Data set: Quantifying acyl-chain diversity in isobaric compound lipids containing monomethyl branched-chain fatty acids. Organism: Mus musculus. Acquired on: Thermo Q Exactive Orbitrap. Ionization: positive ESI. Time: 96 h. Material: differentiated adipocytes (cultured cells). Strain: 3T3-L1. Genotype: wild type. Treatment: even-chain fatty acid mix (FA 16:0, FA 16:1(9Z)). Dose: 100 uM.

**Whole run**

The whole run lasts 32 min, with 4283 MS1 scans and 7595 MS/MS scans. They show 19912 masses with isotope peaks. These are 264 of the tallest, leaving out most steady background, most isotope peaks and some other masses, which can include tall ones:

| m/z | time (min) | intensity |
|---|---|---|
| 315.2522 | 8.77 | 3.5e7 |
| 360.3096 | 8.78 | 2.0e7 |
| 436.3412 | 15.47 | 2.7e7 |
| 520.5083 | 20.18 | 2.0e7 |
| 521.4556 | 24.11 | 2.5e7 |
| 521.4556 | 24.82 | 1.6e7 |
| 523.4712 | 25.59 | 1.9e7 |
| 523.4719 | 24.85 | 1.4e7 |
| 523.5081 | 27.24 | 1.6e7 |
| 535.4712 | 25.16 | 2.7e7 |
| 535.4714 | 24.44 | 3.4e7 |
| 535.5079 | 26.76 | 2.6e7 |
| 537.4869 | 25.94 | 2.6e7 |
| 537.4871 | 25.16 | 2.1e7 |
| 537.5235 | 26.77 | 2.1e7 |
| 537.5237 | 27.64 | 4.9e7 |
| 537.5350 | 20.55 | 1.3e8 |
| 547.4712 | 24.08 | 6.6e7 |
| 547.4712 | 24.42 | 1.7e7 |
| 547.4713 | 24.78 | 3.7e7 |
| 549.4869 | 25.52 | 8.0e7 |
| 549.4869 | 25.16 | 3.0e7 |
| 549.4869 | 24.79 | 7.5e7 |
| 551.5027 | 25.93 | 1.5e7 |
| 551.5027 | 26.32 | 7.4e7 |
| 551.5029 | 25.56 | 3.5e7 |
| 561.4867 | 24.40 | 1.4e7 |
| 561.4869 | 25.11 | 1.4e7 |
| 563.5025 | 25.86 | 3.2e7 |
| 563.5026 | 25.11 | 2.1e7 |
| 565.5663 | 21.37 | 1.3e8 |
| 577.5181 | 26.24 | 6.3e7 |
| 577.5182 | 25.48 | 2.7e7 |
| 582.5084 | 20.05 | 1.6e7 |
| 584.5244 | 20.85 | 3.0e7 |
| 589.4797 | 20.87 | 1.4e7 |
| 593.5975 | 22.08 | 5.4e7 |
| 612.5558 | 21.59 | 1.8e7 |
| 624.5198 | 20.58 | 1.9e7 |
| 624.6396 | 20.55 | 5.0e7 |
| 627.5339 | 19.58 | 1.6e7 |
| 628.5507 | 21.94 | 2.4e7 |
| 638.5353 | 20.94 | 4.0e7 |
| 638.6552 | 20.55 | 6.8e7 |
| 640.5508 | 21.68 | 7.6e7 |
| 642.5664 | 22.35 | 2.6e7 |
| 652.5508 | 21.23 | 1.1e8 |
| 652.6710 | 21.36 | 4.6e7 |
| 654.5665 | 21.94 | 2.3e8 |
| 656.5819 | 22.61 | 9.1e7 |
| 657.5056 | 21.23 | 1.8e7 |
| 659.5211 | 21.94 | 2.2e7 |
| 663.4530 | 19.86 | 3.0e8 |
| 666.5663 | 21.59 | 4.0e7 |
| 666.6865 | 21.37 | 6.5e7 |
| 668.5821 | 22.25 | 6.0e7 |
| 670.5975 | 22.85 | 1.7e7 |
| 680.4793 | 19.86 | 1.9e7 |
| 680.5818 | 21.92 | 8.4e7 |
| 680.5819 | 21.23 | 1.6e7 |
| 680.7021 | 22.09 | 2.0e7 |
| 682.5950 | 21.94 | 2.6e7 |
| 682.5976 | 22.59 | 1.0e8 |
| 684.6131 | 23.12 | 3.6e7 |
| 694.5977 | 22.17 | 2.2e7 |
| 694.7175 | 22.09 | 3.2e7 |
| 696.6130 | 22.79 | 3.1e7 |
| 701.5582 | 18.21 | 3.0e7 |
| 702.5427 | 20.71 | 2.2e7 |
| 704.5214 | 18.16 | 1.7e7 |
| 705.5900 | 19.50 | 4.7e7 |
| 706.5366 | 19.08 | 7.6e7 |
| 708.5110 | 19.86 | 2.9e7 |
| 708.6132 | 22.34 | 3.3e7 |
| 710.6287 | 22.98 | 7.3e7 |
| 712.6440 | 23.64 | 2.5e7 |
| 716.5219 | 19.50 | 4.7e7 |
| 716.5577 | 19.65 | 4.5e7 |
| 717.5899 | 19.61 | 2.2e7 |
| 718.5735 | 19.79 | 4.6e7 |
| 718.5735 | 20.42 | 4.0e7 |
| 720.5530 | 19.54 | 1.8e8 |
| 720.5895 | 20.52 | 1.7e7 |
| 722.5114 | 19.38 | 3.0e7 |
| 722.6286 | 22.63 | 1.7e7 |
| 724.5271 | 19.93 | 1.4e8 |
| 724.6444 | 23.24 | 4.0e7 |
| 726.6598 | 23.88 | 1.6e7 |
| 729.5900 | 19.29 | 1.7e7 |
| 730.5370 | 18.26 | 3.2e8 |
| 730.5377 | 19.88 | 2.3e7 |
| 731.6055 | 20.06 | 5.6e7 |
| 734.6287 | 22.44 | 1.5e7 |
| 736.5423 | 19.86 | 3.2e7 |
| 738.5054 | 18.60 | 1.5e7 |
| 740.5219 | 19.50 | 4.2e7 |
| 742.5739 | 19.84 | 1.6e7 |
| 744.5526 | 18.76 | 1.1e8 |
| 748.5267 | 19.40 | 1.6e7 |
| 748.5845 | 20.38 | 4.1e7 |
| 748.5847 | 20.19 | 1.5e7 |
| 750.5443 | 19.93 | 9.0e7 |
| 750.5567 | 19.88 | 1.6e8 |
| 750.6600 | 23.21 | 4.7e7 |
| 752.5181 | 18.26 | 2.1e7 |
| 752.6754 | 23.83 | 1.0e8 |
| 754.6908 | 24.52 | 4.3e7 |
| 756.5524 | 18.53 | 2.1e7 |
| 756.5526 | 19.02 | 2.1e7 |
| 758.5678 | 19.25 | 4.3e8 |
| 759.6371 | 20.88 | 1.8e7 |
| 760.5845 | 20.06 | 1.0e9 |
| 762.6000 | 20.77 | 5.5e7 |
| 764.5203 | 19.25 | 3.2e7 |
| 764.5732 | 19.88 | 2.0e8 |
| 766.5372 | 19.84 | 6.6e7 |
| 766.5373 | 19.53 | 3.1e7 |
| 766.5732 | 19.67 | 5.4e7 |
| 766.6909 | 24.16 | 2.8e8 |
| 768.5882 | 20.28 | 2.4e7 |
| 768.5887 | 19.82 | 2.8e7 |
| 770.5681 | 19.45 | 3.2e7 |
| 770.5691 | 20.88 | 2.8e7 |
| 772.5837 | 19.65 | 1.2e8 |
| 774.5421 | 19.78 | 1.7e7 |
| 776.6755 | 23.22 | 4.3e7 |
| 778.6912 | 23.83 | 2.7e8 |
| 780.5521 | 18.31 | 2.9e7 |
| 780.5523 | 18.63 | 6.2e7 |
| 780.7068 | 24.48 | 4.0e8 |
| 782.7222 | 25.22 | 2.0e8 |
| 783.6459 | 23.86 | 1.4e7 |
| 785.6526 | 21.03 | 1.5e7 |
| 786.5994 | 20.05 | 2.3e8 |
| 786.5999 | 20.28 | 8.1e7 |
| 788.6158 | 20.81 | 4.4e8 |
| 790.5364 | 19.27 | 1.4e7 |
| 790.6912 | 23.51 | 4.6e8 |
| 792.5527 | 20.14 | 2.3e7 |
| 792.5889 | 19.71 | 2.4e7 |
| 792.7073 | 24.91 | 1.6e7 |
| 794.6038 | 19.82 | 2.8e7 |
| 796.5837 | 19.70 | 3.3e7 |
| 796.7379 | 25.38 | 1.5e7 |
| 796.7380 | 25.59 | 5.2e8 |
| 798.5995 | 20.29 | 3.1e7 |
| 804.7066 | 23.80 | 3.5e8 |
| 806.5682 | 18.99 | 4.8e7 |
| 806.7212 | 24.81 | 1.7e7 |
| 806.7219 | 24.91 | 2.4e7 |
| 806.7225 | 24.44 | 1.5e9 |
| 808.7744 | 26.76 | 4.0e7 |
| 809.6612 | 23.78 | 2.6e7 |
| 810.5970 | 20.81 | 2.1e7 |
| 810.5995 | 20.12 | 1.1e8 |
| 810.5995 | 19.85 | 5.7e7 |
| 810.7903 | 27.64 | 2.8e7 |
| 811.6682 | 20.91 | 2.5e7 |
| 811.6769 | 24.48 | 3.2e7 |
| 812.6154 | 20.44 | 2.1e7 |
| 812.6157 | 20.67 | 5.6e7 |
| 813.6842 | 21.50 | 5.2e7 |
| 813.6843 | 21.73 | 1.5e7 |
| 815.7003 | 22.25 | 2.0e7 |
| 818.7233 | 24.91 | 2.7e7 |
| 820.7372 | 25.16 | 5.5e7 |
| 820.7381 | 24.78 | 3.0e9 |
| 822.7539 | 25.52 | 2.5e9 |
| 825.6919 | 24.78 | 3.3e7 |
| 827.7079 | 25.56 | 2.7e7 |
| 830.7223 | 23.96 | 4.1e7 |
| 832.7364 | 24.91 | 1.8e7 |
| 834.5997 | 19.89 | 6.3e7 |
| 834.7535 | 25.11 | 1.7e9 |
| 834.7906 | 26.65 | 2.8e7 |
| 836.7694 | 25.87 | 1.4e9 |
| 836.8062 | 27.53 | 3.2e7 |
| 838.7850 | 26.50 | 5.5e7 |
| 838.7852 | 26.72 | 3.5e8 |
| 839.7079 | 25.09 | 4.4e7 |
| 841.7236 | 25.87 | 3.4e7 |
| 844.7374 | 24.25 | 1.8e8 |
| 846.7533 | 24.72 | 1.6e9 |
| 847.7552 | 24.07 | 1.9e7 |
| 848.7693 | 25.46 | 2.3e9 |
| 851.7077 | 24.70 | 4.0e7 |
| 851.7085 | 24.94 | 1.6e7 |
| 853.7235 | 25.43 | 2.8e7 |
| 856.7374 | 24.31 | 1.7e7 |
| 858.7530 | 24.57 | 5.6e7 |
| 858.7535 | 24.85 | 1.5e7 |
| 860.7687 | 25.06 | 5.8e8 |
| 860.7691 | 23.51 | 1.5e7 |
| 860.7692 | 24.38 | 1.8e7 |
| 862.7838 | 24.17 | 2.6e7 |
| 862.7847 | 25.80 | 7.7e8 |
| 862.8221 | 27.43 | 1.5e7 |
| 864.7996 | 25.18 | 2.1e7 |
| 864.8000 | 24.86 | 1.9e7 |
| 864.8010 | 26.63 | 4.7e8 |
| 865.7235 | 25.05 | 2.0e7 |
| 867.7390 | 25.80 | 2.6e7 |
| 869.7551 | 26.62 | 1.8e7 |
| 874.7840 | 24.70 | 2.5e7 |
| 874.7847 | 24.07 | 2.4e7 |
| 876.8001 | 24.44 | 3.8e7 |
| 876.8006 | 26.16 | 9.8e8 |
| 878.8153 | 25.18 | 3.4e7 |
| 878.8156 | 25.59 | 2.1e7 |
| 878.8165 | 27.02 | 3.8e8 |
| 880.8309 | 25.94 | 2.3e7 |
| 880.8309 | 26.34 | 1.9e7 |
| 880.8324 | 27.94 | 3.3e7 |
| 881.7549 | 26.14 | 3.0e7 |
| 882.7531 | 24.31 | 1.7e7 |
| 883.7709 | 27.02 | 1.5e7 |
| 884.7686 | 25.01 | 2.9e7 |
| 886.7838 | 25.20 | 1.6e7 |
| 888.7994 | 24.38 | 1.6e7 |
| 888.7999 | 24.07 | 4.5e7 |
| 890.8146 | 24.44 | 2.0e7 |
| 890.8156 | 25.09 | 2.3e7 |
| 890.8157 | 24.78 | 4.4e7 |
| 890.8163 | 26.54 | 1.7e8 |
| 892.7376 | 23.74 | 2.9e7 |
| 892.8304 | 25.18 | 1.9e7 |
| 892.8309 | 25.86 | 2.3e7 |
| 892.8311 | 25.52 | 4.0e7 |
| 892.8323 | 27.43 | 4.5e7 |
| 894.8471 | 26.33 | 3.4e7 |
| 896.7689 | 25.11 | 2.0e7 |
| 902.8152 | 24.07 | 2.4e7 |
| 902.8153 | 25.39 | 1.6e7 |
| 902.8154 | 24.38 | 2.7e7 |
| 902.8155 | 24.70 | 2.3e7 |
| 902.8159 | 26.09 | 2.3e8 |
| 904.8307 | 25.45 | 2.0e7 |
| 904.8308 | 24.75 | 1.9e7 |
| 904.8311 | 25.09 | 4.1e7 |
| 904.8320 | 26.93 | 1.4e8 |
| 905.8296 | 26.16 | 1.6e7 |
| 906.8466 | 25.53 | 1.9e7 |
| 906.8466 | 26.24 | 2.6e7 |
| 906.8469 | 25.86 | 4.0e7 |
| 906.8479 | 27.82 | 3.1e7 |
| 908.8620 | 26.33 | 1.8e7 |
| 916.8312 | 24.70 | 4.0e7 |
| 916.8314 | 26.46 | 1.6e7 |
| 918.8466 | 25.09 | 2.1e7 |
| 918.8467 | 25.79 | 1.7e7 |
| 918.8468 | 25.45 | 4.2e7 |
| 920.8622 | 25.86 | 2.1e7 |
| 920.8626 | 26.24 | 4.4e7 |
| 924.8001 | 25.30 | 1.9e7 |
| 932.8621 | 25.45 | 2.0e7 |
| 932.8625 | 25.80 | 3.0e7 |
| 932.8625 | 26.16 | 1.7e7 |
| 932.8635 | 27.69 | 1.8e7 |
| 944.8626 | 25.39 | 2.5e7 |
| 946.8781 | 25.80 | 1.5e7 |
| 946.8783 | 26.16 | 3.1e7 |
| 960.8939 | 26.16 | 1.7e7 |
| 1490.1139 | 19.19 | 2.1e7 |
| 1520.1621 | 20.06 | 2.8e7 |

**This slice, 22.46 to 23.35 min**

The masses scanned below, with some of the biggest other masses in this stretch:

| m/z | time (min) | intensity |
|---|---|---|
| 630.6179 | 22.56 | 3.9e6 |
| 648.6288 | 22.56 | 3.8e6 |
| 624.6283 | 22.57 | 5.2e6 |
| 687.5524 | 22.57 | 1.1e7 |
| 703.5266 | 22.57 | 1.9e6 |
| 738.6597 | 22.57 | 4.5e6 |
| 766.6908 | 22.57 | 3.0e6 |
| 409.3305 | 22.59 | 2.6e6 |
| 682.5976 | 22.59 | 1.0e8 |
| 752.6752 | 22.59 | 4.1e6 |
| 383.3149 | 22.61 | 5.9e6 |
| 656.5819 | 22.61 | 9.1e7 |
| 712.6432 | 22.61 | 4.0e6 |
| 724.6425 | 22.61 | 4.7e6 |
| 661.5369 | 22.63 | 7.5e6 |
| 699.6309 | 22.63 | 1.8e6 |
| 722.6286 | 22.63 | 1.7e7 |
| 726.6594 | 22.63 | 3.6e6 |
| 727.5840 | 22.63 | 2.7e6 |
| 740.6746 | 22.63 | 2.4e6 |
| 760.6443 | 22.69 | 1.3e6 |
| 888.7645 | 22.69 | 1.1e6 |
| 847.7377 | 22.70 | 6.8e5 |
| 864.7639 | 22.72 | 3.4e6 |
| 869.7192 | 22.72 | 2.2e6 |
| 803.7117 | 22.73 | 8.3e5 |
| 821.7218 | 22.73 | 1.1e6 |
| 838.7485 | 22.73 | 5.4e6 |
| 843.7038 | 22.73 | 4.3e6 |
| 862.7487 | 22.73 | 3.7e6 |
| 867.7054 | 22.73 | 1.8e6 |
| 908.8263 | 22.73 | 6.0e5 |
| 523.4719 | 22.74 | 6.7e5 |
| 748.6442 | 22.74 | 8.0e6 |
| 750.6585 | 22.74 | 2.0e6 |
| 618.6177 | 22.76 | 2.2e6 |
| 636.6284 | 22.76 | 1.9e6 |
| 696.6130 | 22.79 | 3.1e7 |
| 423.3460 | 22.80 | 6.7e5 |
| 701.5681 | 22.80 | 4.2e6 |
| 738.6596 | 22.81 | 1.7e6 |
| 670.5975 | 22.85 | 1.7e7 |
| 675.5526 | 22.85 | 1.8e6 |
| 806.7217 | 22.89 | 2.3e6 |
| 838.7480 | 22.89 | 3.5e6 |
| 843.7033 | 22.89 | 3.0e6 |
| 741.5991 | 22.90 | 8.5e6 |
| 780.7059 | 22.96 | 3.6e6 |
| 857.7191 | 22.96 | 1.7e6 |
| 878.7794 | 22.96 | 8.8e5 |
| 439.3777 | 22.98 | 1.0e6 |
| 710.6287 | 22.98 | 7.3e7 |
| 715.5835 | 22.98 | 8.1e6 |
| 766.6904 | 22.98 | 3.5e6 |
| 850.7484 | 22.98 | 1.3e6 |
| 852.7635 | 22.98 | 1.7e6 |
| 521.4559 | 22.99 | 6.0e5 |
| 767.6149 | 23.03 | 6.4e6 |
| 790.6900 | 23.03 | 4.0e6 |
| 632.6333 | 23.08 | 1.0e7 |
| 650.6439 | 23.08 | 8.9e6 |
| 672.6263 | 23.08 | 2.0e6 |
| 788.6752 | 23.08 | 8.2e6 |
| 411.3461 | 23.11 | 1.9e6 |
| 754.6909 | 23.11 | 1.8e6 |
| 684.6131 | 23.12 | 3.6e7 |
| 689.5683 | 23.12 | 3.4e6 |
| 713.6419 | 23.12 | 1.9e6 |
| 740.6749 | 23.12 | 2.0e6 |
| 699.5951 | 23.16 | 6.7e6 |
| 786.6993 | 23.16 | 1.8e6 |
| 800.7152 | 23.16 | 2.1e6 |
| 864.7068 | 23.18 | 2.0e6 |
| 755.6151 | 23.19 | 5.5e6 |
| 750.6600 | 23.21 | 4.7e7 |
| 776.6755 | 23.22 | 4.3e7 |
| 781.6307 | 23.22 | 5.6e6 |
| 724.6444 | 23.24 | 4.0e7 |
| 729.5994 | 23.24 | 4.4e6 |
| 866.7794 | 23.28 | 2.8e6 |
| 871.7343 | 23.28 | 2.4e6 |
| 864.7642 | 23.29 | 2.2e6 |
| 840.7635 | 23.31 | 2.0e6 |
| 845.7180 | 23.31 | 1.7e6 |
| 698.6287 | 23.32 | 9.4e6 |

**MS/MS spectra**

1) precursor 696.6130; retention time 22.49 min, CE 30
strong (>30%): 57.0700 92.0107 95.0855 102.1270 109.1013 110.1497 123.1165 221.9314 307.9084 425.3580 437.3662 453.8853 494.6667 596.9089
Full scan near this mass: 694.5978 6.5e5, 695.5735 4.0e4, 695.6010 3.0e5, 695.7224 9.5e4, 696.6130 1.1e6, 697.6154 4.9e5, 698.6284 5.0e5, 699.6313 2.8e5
Best ion formula, uncertain: C42H82NO6+. Some main peaks are unassigned, so the spectrum may be mixed.

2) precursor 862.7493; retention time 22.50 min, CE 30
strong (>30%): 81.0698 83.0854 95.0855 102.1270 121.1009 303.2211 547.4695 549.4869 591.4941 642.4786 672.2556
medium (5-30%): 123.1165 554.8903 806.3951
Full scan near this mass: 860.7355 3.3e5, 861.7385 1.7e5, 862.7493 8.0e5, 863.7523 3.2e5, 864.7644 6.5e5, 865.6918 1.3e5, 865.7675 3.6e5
Composition C53H100NO7+; not identified further. Estimated probability 0.93. Class: Glycerolipids. A better scan would help confirm this.
Annotated peaks:
549.4869: C35H65O4+
547.4695: C35H63O4+
123.1165: C9H15+
121.1009: C9H13+
95.0855: C7H11+
83.0854: C6H11+
81.0698: C6H9+

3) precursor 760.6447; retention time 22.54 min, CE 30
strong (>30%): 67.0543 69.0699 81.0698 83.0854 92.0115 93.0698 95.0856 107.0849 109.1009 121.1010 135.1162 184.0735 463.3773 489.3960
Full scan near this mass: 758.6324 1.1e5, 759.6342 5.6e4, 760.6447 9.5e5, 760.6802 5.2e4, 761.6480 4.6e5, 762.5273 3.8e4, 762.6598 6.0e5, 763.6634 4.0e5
Small ions: 135.1162 C10H15+, 121.1010 C9H13+, 109.1009 C8H13+, 107.0849 C8H11+, 95.0856 C7H11+, 93.0698 C7H9+, 83.0854 C6H11+, 81.0698 C6H9+, 69.0699 C5H9+, 67.0543 C5H7+. Formula: undetermined. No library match.

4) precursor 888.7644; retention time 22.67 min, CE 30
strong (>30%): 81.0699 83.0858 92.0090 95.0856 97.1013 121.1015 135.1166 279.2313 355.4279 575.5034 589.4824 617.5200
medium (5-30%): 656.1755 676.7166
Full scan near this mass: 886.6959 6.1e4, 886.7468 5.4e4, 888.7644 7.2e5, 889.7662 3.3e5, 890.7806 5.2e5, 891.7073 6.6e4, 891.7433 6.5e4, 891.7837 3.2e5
Best ion formula, uncertain: C55H102NO7+. A better scan would help confirm this. Estimated probability 0.70.
Annotated peaks:
589.4824: C37H65O5+
575.5034: C37H67O4+
279.2313: C18H31O2+
135.1166: C10H15+
121.1015: C9H13+
97.1013: C7H13+
95.0856: C7H11+
83.0858: C6H11+
81.0699: C6H9+

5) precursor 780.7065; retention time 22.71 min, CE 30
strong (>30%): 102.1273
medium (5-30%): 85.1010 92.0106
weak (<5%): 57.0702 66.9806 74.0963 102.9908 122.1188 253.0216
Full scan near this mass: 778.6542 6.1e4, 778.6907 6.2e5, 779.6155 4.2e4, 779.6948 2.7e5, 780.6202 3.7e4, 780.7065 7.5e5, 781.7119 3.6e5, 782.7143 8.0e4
Small ions: 102.1273 C6H16N+, 85.1010 C6H13+. Formula: undetermined. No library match.

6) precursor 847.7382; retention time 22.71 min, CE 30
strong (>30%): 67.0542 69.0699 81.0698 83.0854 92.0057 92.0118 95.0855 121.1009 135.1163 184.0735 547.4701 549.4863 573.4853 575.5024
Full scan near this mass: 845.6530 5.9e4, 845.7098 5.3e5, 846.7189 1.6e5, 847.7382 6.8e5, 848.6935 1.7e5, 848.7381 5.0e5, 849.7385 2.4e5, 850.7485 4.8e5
Small ions: 135.1163 C10H15+, 121.1009 C9H13+, 95.0855 C7H11+, 83.0854 C6H11+, 81.0698 C6H9+, 69.0699 C5H9+, 67.0542 C5H7+. Formula: undetermined. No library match.

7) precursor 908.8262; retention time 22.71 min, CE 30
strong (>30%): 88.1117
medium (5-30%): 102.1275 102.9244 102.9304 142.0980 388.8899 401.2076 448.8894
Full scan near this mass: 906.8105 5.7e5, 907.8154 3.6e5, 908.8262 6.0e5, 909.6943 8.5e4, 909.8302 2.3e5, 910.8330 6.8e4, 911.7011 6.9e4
Small ions: 102.1275 C6H16N+, 88.1117 C5H14N+. Formula: undetermined. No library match.

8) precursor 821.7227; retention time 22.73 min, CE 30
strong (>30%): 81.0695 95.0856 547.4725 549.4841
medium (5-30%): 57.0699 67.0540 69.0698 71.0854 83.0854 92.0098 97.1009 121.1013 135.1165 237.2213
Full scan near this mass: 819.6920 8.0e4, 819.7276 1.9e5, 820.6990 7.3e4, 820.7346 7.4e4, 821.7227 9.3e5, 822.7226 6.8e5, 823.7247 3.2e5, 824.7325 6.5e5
Best ion formula, uncertain: C51H97O7+. Another ion of the same compound would help confirm this. Estimated probability 0.68.
Annotated peaks:
549.4841: C35H65O4+
547.4725: C35H63O4+
237.2213: C16H29O+
135.1165: C10H15+
121.1013: C9H13+
97.1009: C7H13+
95.0856: C7H11+
83.0854: C6H11+
81.0695: C6H9+
71.0854: C5H11+
69.0698: C5H9+
67.0540: C5H7+
57.0699: C4H9+

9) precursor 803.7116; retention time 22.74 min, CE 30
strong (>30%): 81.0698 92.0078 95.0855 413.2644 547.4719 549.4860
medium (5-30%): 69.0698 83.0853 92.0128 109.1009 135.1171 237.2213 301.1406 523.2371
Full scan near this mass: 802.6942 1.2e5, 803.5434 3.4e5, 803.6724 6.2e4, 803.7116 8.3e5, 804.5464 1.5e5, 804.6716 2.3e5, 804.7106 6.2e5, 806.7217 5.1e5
Composition C51H95O6+; not identified further. Estimated probability 1.00.
Annotated peaks:
549.4860: C35H65O4+
547.4719: C35H63O4+
237.2213: C16H29O+
135.1171: C10H15+
109.1009: C8H13+
95.0855: C7H11+
83.0853: C6H11+
81.0698: C6H9+
69.0698: C5H9+

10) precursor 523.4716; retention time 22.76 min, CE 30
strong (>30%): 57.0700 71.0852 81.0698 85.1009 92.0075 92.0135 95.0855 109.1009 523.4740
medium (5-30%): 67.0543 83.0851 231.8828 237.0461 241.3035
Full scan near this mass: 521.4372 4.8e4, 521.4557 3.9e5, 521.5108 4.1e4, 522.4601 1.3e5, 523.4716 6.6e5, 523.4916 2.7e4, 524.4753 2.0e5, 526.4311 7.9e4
Formula candidates: C33H63O4+ 0.87. The first would be C33H62O4 as [M+H]+. If C33H63O4+: peaks explained: 109.1009 C8H13+, 95.0855 C7H11+, 85.1009 C6H13+, 83.0851 C6H11+, 81.0698 C6H9+, 71.0852 C5H11+, 67.0543 C5H7+, 57.0700 C4H9+. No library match.

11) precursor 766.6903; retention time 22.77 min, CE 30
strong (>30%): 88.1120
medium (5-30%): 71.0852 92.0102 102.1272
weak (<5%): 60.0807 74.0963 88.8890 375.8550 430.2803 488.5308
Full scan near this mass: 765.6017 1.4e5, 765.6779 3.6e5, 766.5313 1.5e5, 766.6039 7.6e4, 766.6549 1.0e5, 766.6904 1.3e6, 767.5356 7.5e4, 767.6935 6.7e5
Best ion formula, uncertain: C47H92NO6+. Estimated probability 0.53.
Annotated peaks:
71.0852: C5H11+

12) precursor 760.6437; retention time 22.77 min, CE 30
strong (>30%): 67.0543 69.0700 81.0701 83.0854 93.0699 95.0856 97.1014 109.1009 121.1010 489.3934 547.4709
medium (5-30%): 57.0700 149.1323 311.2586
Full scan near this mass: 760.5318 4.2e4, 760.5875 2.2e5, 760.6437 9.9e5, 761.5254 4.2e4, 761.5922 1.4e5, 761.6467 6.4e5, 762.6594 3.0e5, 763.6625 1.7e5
Best ion formula, uncertain: C47H86NO6+.
Annotated peaks:
547.4709: C35H63O4+
489.3934: C31H53O4+
149.1323: C11H17+
121.1010: C9H13+
109.1009: C8H13+
97.1014: C7H13+
95.0856: C7H11+
93.0699: C7H9+
83.0854: C6H11+
81.0701: C6H9+
69.0700: C5H9+
67.0543: C5H7+
57.0700: C4H9+

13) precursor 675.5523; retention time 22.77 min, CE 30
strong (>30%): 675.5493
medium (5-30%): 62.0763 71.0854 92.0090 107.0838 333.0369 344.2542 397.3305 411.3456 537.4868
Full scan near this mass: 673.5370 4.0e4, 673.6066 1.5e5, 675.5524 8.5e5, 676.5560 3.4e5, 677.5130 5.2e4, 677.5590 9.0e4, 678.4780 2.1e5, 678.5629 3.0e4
Best ion formula, uncertain: C40H76NaO6+. A better scan would help confirm this. Estimated probability 0.73.
Annotated peaks:
675.5493: C40H76NaO6+ (precursor)
537.4868: C34H65O4+
411.3456: C25H47O4+
397.3305: C24H45O4+
71.0854: C5H11+

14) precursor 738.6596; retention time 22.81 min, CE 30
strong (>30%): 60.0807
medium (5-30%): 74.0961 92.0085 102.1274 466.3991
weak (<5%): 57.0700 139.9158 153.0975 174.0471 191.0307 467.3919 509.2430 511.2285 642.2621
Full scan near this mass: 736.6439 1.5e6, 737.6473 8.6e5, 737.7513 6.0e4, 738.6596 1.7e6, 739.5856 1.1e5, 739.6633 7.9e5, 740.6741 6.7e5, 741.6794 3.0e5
Best ion formula, uncertain: C45H88NO6+. A better scan would help confirm this. Estimated probability 0.71.

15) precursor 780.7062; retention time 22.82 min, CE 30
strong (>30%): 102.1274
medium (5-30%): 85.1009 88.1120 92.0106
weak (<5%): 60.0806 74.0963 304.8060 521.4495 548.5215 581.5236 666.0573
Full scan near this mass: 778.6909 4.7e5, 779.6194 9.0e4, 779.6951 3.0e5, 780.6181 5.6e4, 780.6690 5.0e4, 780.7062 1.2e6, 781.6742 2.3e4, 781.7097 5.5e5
Best ion formula, uncertain: C48H94NO6+. A better scan would help confirm this. Estimated probability 0.86.
Annotated peaks:
85.1009: C6H13+

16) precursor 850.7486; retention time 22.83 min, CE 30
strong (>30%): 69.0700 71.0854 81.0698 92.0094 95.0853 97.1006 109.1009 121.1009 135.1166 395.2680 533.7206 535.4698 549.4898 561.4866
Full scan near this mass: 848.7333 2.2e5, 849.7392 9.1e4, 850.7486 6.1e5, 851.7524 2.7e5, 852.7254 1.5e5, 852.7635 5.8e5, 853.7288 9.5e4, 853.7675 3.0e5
Small ions: 135.1166 C10H15+, 121.1009 C9H13+, 109.1009 C8H13+, 97.1006 C7H13+, 95.0853 C7H11+, 81.0698 C6H9+, 71.0854 C5H11+, 69.0700 C5H9+. Formula: undetermined. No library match.

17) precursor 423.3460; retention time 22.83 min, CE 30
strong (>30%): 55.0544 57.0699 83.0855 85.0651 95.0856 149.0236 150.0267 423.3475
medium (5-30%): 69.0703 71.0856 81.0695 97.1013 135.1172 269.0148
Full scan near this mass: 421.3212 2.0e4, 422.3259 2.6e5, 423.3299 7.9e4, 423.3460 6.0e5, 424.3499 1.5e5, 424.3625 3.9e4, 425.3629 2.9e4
Best ion formula, uncertain: C26H47O4+. Estimated probability 0.70.
Annotated peaks:
423.3475: C26H47O4+ (precursor)
135.1172: C10H15+
97.1013: C7H13+
95.0856: C7H11+
85.0651: C5H9O+
83.0855: C6H11+
81.0695: C6H9+
71.0856: C5H11+
69.0703: C5H9+
57.0699: C4H9+
55.0544: C4H7+

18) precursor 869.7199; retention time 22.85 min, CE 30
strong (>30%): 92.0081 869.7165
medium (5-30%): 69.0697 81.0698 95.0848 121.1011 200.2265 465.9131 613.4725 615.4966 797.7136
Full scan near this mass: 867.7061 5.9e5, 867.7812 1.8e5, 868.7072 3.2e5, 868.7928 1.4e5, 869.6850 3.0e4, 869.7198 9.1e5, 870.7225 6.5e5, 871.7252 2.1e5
Best ion formula, uncertain: C53H98NaO7+. Another ion of the same compound would help confirm this.

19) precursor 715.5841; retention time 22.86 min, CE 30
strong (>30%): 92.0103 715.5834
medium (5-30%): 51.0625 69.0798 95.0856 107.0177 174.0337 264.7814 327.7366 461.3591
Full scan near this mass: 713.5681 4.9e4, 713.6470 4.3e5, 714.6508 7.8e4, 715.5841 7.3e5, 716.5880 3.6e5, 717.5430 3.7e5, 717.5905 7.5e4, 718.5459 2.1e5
Composition C43H80NaO6+; not identified further. Another ion of the same compound would help confirm this.

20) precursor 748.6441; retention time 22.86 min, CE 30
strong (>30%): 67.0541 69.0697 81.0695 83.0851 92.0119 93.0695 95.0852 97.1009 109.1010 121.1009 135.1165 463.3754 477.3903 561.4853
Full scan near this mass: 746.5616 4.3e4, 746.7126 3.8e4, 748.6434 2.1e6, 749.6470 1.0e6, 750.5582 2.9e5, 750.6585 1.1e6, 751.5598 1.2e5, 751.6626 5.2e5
Composition C46H86NO6+; not identified further. Estimated probability 0.98.
Annotated peaks:
561.4853: C36H65O4+
463.3754: C29H51O4+
135.1165: C10H15+
121.1009: C9H13+
109.1010: C8H13+
97.1009: C7H13+
95.0852: C7H11+
93.0695: C7H9+
83.0851: C6H11+
81.0695: C6H9+
69.0697: C5H9+
67.0541: C5H7+

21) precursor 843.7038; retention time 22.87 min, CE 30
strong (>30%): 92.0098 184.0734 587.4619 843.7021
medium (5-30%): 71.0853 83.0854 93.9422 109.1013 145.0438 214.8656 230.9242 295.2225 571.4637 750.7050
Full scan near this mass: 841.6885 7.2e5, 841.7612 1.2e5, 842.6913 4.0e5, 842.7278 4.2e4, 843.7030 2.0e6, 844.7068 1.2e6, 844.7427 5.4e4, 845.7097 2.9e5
Small ions: 109.1013 C8H13+, 83.0854 C6H11+, 71.0853 C5H11+. Formula: undetermined. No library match.

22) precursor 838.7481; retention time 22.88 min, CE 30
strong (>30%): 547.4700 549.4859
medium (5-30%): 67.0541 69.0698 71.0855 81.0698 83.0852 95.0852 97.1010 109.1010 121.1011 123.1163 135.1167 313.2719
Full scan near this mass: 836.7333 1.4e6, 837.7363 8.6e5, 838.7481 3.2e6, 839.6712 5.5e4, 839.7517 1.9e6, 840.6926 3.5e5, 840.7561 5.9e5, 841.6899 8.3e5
Best ion formula, uncertain: C51H100NO7+.
Annotated peaks:
549.4859: C35H65O4+
313.2719: C19H37O3+
135.1167: C10H15+
123.1163: C9H15+
121.1011: C9H13+
109.1010: C8H13+
97.1010: C7H13+
95.0852: C7H11+
83.0852: C6H11+
81.0698: C6H9+
71.0855: C5H11+
69.0698: C5H9+
67.0541: C5H7+

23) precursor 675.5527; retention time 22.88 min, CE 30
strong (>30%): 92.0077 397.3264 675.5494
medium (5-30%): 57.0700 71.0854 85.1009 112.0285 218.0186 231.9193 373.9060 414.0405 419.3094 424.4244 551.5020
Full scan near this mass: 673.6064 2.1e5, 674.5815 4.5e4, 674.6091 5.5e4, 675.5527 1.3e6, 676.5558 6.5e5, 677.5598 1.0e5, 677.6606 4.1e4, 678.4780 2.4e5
Best ion formula, uncertain: C40H76NaO6+. A better scan would help confirm this. Estimated probability 0.73.
Annotated peaks:
675.5494: C40H76NaO6+ (precursor)
551.5020: C35H67O4+
397.3264: C22H46NaO4+
85.1009: C6H13+
71.0854: C5H11+
57.0700: C4H9+

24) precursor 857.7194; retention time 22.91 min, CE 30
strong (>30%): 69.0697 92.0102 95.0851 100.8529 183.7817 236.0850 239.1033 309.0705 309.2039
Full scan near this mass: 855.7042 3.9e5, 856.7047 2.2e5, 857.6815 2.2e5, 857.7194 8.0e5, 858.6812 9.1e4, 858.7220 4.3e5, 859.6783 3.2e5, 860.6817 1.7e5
Best ion formula, uncertain: C52H98NaO7+.
Annotated peaks:
309.2039: C16H30NaO4+
95.0851: C7H11+
69.0697: C5H9+

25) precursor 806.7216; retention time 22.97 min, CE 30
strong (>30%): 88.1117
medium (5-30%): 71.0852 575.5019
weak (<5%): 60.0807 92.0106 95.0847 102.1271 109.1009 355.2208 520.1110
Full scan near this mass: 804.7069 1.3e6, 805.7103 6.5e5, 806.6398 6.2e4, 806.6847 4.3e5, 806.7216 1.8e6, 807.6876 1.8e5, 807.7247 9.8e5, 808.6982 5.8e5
Composition C50H96NO6+; not identified further. Estimated probability 0.90.
Annotated peaks:
575.5019: C37H67O4+
71.0852: C5H11+

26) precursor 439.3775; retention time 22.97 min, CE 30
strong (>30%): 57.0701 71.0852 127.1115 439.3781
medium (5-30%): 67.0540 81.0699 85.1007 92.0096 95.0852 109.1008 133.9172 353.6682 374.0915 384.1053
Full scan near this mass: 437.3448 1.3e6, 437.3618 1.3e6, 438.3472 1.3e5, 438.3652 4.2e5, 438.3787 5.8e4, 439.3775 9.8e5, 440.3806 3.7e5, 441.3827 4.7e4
Composition C27H51O4+; not identified further. May be an in-source fragment. Estimated probability 1.00.
Annotated peaks:
439.3781: C27H51O4+ (precursor)
127.1115: C8H15O+
109.1008: C8H13+
95.0852: C7H11+
85.1007: C6H13+
81.0699: C6H9+
71.0852: C5H11+
67.0540: C5H7+
57.0701: C4H9+

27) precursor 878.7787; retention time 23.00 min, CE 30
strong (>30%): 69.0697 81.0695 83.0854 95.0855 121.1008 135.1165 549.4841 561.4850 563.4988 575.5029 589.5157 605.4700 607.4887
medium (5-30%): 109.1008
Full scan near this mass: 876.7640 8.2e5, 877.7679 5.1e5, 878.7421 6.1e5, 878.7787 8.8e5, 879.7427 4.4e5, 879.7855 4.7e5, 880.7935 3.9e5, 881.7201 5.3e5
Small ions: 135.1165 C10H15+, 121.1008 C9H13+, 109.1008 C8H13+, 95.0855 C7H11+, 83.0854 C6H11+, 81.0695 C6H9+, 69.0697 C5H9+. Formula: undetermined. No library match.

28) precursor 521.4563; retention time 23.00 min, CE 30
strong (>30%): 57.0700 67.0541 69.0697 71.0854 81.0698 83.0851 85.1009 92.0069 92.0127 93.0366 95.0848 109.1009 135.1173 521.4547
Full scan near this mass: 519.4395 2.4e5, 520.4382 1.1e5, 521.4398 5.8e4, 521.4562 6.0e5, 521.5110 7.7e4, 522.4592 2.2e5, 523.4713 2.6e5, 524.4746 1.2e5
C33H61O4+; most likely C33H62O5 as [M+H-H2O]+. No structure assigned. Estimated probability 0.84. Class: Glycerolipids.
Annotated peaks:
521.4547: C33H61O4+ (precursor)
135.1173: C10H15+
109.1009: C8H13+
95.0848: C7H11+
85.1009: C6H13+
83.0851: C6H11+
81.0698: C6H9+
71.0854: C5H11+
69.0697: C5H9+
67.0541: C5H7+
57.0700: C4H9+

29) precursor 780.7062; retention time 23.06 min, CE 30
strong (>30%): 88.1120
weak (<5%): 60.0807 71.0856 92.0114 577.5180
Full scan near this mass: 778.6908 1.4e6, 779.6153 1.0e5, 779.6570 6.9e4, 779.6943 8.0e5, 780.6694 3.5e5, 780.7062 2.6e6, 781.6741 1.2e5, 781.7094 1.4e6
Composition C48H94NO6+; not identified further. Estimated probability 0.95.

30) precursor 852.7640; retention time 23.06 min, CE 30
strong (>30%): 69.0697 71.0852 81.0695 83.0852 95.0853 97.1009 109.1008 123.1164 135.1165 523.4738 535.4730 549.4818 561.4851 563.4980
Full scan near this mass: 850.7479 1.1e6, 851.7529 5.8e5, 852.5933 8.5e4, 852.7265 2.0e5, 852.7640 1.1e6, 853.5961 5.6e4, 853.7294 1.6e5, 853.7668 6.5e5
Best ion formula, uncertain: C52H102NO7+.

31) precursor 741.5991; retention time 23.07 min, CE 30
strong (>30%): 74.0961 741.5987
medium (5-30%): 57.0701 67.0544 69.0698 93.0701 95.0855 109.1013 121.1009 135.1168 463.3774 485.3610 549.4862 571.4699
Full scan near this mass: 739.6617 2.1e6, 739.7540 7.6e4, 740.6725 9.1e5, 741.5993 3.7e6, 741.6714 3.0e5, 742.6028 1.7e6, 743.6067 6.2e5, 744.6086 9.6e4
Composition C45H82NaO6+; not identified further. A better scan would help confirm this. Estimated probability 0.97.
Annotated peaks:
741.5987: C45H82NaO6+ (precursor)
549.4862: C35H65O4+
463.3774: C29H51O4+
135.1168: C10H15+
121.1009: C9H13+
109.1013: C8H13+
95.0855: C7H11+
93.0701: C7H9+
69.0698: C5H9+
67.0544: C5H7+
57.0701: C4H9+

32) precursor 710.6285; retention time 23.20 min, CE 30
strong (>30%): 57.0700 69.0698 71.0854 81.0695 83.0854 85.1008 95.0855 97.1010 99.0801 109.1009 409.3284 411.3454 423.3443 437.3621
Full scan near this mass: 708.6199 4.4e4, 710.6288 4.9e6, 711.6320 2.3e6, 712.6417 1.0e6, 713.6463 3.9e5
Composition C43H84NO6+; not identified further. Estimated probability 1.00.
Annotated peaks:
437.3621: C27H49O4+
423.3443: C26H47O4+
411.3454: C25H47O4+
109.1009: C8H13+
99.0801: C6H11O+
97.1010: C7H13+
95.0855: C7H11+
85.1008: C6H13+
83.0854: C6H11+
81.0695: C6H9+
71.0854: C5H11+
69.0698: C5H9+
57.0700: C4H9+

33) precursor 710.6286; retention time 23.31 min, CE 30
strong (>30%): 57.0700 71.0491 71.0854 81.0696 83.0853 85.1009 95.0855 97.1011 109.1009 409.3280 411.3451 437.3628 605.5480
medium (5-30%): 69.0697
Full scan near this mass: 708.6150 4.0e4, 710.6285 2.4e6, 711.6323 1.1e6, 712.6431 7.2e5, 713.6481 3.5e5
Lipid: TG 40:1 (C43H80O6, [M+NH4]+). Only the total of carbons and double bonds is known.
Annotated peaks:
605.5480: C39H73O4+
437.3628: C27H49O4+
411.3451: C25H47O4+
109.1009: C8H13+
97.1011: C7H13+
95.0855: C7H11+
85.1009: C6H13+
83.0853: C6H11+
81.0696: C6H9+
71.0854: C5H11+
71.0491: C4H7O+
69.0697: C5H9+
57.0700: C4H9+

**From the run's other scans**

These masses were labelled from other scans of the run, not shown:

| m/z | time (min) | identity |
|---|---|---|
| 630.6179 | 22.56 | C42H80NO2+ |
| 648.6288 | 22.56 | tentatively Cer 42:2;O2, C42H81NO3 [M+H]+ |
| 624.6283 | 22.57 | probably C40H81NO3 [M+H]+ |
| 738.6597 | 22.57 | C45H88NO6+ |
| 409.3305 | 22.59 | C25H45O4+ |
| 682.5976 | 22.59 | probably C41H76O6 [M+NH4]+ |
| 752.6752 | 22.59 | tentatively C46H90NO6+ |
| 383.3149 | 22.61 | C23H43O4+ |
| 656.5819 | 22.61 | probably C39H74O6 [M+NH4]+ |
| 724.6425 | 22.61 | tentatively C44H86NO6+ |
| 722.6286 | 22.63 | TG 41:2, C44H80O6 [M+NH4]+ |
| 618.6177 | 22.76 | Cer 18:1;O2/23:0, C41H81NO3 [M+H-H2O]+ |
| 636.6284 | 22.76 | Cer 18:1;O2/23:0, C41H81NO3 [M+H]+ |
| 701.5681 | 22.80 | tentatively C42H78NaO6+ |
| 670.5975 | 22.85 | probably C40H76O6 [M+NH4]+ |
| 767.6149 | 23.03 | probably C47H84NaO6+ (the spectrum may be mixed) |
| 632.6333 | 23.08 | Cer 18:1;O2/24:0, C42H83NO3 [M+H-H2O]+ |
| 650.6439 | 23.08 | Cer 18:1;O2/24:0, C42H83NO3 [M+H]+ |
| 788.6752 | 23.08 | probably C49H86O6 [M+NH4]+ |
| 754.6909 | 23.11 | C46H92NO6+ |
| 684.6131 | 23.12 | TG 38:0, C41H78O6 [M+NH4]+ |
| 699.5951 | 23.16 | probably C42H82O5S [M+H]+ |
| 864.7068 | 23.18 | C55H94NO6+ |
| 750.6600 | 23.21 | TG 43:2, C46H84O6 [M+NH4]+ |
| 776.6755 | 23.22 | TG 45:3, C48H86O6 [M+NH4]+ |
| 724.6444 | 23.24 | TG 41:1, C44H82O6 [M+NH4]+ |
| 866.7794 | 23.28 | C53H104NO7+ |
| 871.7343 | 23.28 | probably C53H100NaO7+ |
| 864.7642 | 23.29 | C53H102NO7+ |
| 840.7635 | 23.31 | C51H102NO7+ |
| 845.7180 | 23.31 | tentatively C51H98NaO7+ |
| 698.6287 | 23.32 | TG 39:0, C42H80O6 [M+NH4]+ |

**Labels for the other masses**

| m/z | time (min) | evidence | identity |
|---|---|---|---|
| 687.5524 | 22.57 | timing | probably [M+Na]+ of the molecule that gives 682.5976 (C41H76O6) |
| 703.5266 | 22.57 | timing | probably [M+K]+ of the molecule that gives 682.5976 (C41H76O6) |
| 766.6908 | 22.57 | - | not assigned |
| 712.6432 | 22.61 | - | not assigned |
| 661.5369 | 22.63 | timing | probably [M+Na]+ of the molecule that gives 656.5819 (C39H74O6) |
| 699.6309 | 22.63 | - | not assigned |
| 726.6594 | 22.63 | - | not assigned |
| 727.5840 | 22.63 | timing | probably [M+Na]+ of the molecule that gives 722.6286 (TG 41:2) |
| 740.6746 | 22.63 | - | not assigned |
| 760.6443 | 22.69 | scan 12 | tentatively C47H86NO6+ |
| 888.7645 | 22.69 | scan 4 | tentatively C55H102NO7+ |
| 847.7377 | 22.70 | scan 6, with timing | probably [M+H]+ of the molecule that gives 869.7192 (tentatively C53H98O7) |
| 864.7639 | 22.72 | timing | probably [M+NH4]+ of the molecule that gives 869.7192 (tentatively C53H98O7) |
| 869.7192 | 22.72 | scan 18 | tentatively C53H98NaO7+, which with 847.7377 and 864.7639 fits [M+Na]+ of C53H98O7 |
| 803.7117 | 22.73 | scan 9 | C51H95O6+ |
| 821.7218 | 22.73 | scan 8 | tentatively C51H97O7+, which with 843.7038 and 838.7485 fits [M+H]+ of C51H96O7 |
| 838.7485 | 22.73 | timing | probably [M+NH4]+ of the molecule that gives 821.7218 (tentatively C51H96O7) |
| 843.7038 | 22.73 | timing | probably [M+Na]+ of the molecule that gives 821.7218 (tentatively C51H96O7) |
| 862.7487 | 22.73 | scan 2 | probably C53H100NO7+ |
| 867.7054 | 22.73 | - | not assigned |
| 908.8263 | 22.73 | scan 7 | not assigned |
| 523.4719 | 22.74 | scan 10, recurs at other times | not assigned (perhaps background, or a peak's tail) |
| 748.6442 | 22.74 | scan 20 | C46H86NO6+ |
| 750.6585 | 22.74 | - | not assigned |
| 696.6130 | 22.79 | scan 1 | tentatively C42H82NO6+ (the spectrum may be mixed) |
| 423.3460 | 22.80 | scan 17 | tentatively C26H47O4+ |
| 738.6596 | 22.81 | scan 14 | tentatively C45H88NO6+ |
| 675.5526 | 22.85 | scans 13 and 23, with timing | probably [M+Na]+ of the molecule that gives 670.5975 (C40H76O6) |
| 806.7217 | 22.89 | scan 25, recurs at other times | C50H96NO6+ (perhaps background, or a peak's tail) |
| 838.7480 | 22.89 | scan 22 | tentatively C51H100NO7+ |
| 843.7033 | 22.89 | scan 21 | not assigned |
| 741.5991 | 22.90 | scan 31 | probably C45H82NaO6+ |
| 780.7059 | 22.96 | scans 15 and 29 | tentatively C48H94NO6+ |
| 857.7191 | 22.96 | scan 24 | tentatively C52H98NaO7+ |
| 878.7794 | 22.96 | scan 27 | not assigned |
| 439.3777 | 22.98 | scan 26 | C27H51O4+ |
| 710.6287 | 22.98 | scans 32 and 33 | TG 40:1, C43H80O6 [M+NH4]+ |
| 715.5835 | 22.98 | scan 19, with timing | probably [M+Na]+ of the molecule that gives 710.6287 (TG 40:1) |
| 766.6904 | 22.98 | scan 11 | tentatively C47H92NO6+ |
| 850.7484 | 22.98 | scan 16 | not assigned |
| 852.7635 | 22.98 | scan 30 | tentatively C52H102NO7+ |
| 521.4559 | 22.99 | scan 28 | probably C33H62O5 [M+H-H2O]+ |
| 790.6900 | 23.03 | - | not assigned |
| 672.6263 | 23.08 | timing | probably [M+Na]+ of the molecule that gives 650.6439 (Cer 18:1;O2/24:0) |
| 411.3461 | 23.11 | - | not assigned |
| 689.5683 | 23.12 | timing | probably [M+Na]+ of the molecule that gives 684.6131 (TG 38:0) |
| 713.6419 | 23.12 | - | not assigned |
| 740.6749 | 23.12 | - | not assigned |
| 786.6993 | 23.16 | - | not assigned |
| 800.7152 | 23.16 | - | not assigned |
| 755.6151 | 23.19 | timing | probably [M+Na]+ of the molecule that gives 750.6600 (TG 43:2) |
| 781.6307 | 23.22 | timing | probably [M+Na]+ of the molecule that gives 776.6755 (TG 45:3) |
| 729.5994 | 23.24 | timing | probably [M+Na]+ of the molecule that gives 724.6444 (TG 41:1) |

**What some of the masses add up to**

- At 22.59 min, 3 masses probably come from one molecule, C41H76O6: 682.5976 [M+NH4]+, 687.5524 [M+Na]+ and 703.5266 [M+K]+.
- At 22.61 min, 2 masses probably come from one molecule, C39H74O6: 656.5819 [M+NH4]+ and 661.5369 [M+Na]+.
- At 22.63 min, 2 masses probably come from one molecule, TG 41:2 (C44H80O6): 722.6286 [M+NH4]+ and 727.5840 [M+Na]+.
- At 22.72 min, 3 masses probably come from one molecule, C53H98O7: 869.7192 [M+Na]+, 847.7377 [M+H]+ and 864.7639 [M+NH4]+.
- At 22.73 min, 3 masses probably come from one molecule, C51H96O7: 821.7218 [M+H]+, 843.7038 [M+Na]+ and 838.7485 [M+NH4]+.
- At 22.85 min, 2 masses probably come from one molecule, C40H76O6: 670.5975 [M+NH4]+ and 675.5526 [M+Na]+.
- At 22.98 min, 2 masses probably come from one molecule, TG 40:1 (C43H80O6): 710.6287 [M+NH4]+ and 715.5835 [M+Na]+.
- At 23.08 min, 2 masses probably come from one molecule, Cer 18:1;O2/24:0 (C42H83NO3): 650.6439 [M+H]+ and 672.6263 [M+Na]+.
- At 23.12 min, 2 masses probably come from one molecule, TG 38:0 (C41H78O6): 684.6131 [M+NH4]+ and 689.5683 [M+Na]+.
- At 23.21 min, 2 masses probably come from one molecule, TG 43:2 (C46H84O6): 750.6600 [M+NH4]+ and 755.6151 [M+Na]+.
- At 23.22 min, 2 masses probably come from one molecule, TG 45:3 (C48H86O6): 776.6755 [M+NH4]+ and 781.6307 [M+Na]+.
- At 23.24 min, 2 masses probably come from one molecule, TG 41:1 (C44H82O6): 724.6444 [M+NH4]+ and 729.5994 [M+Na]+.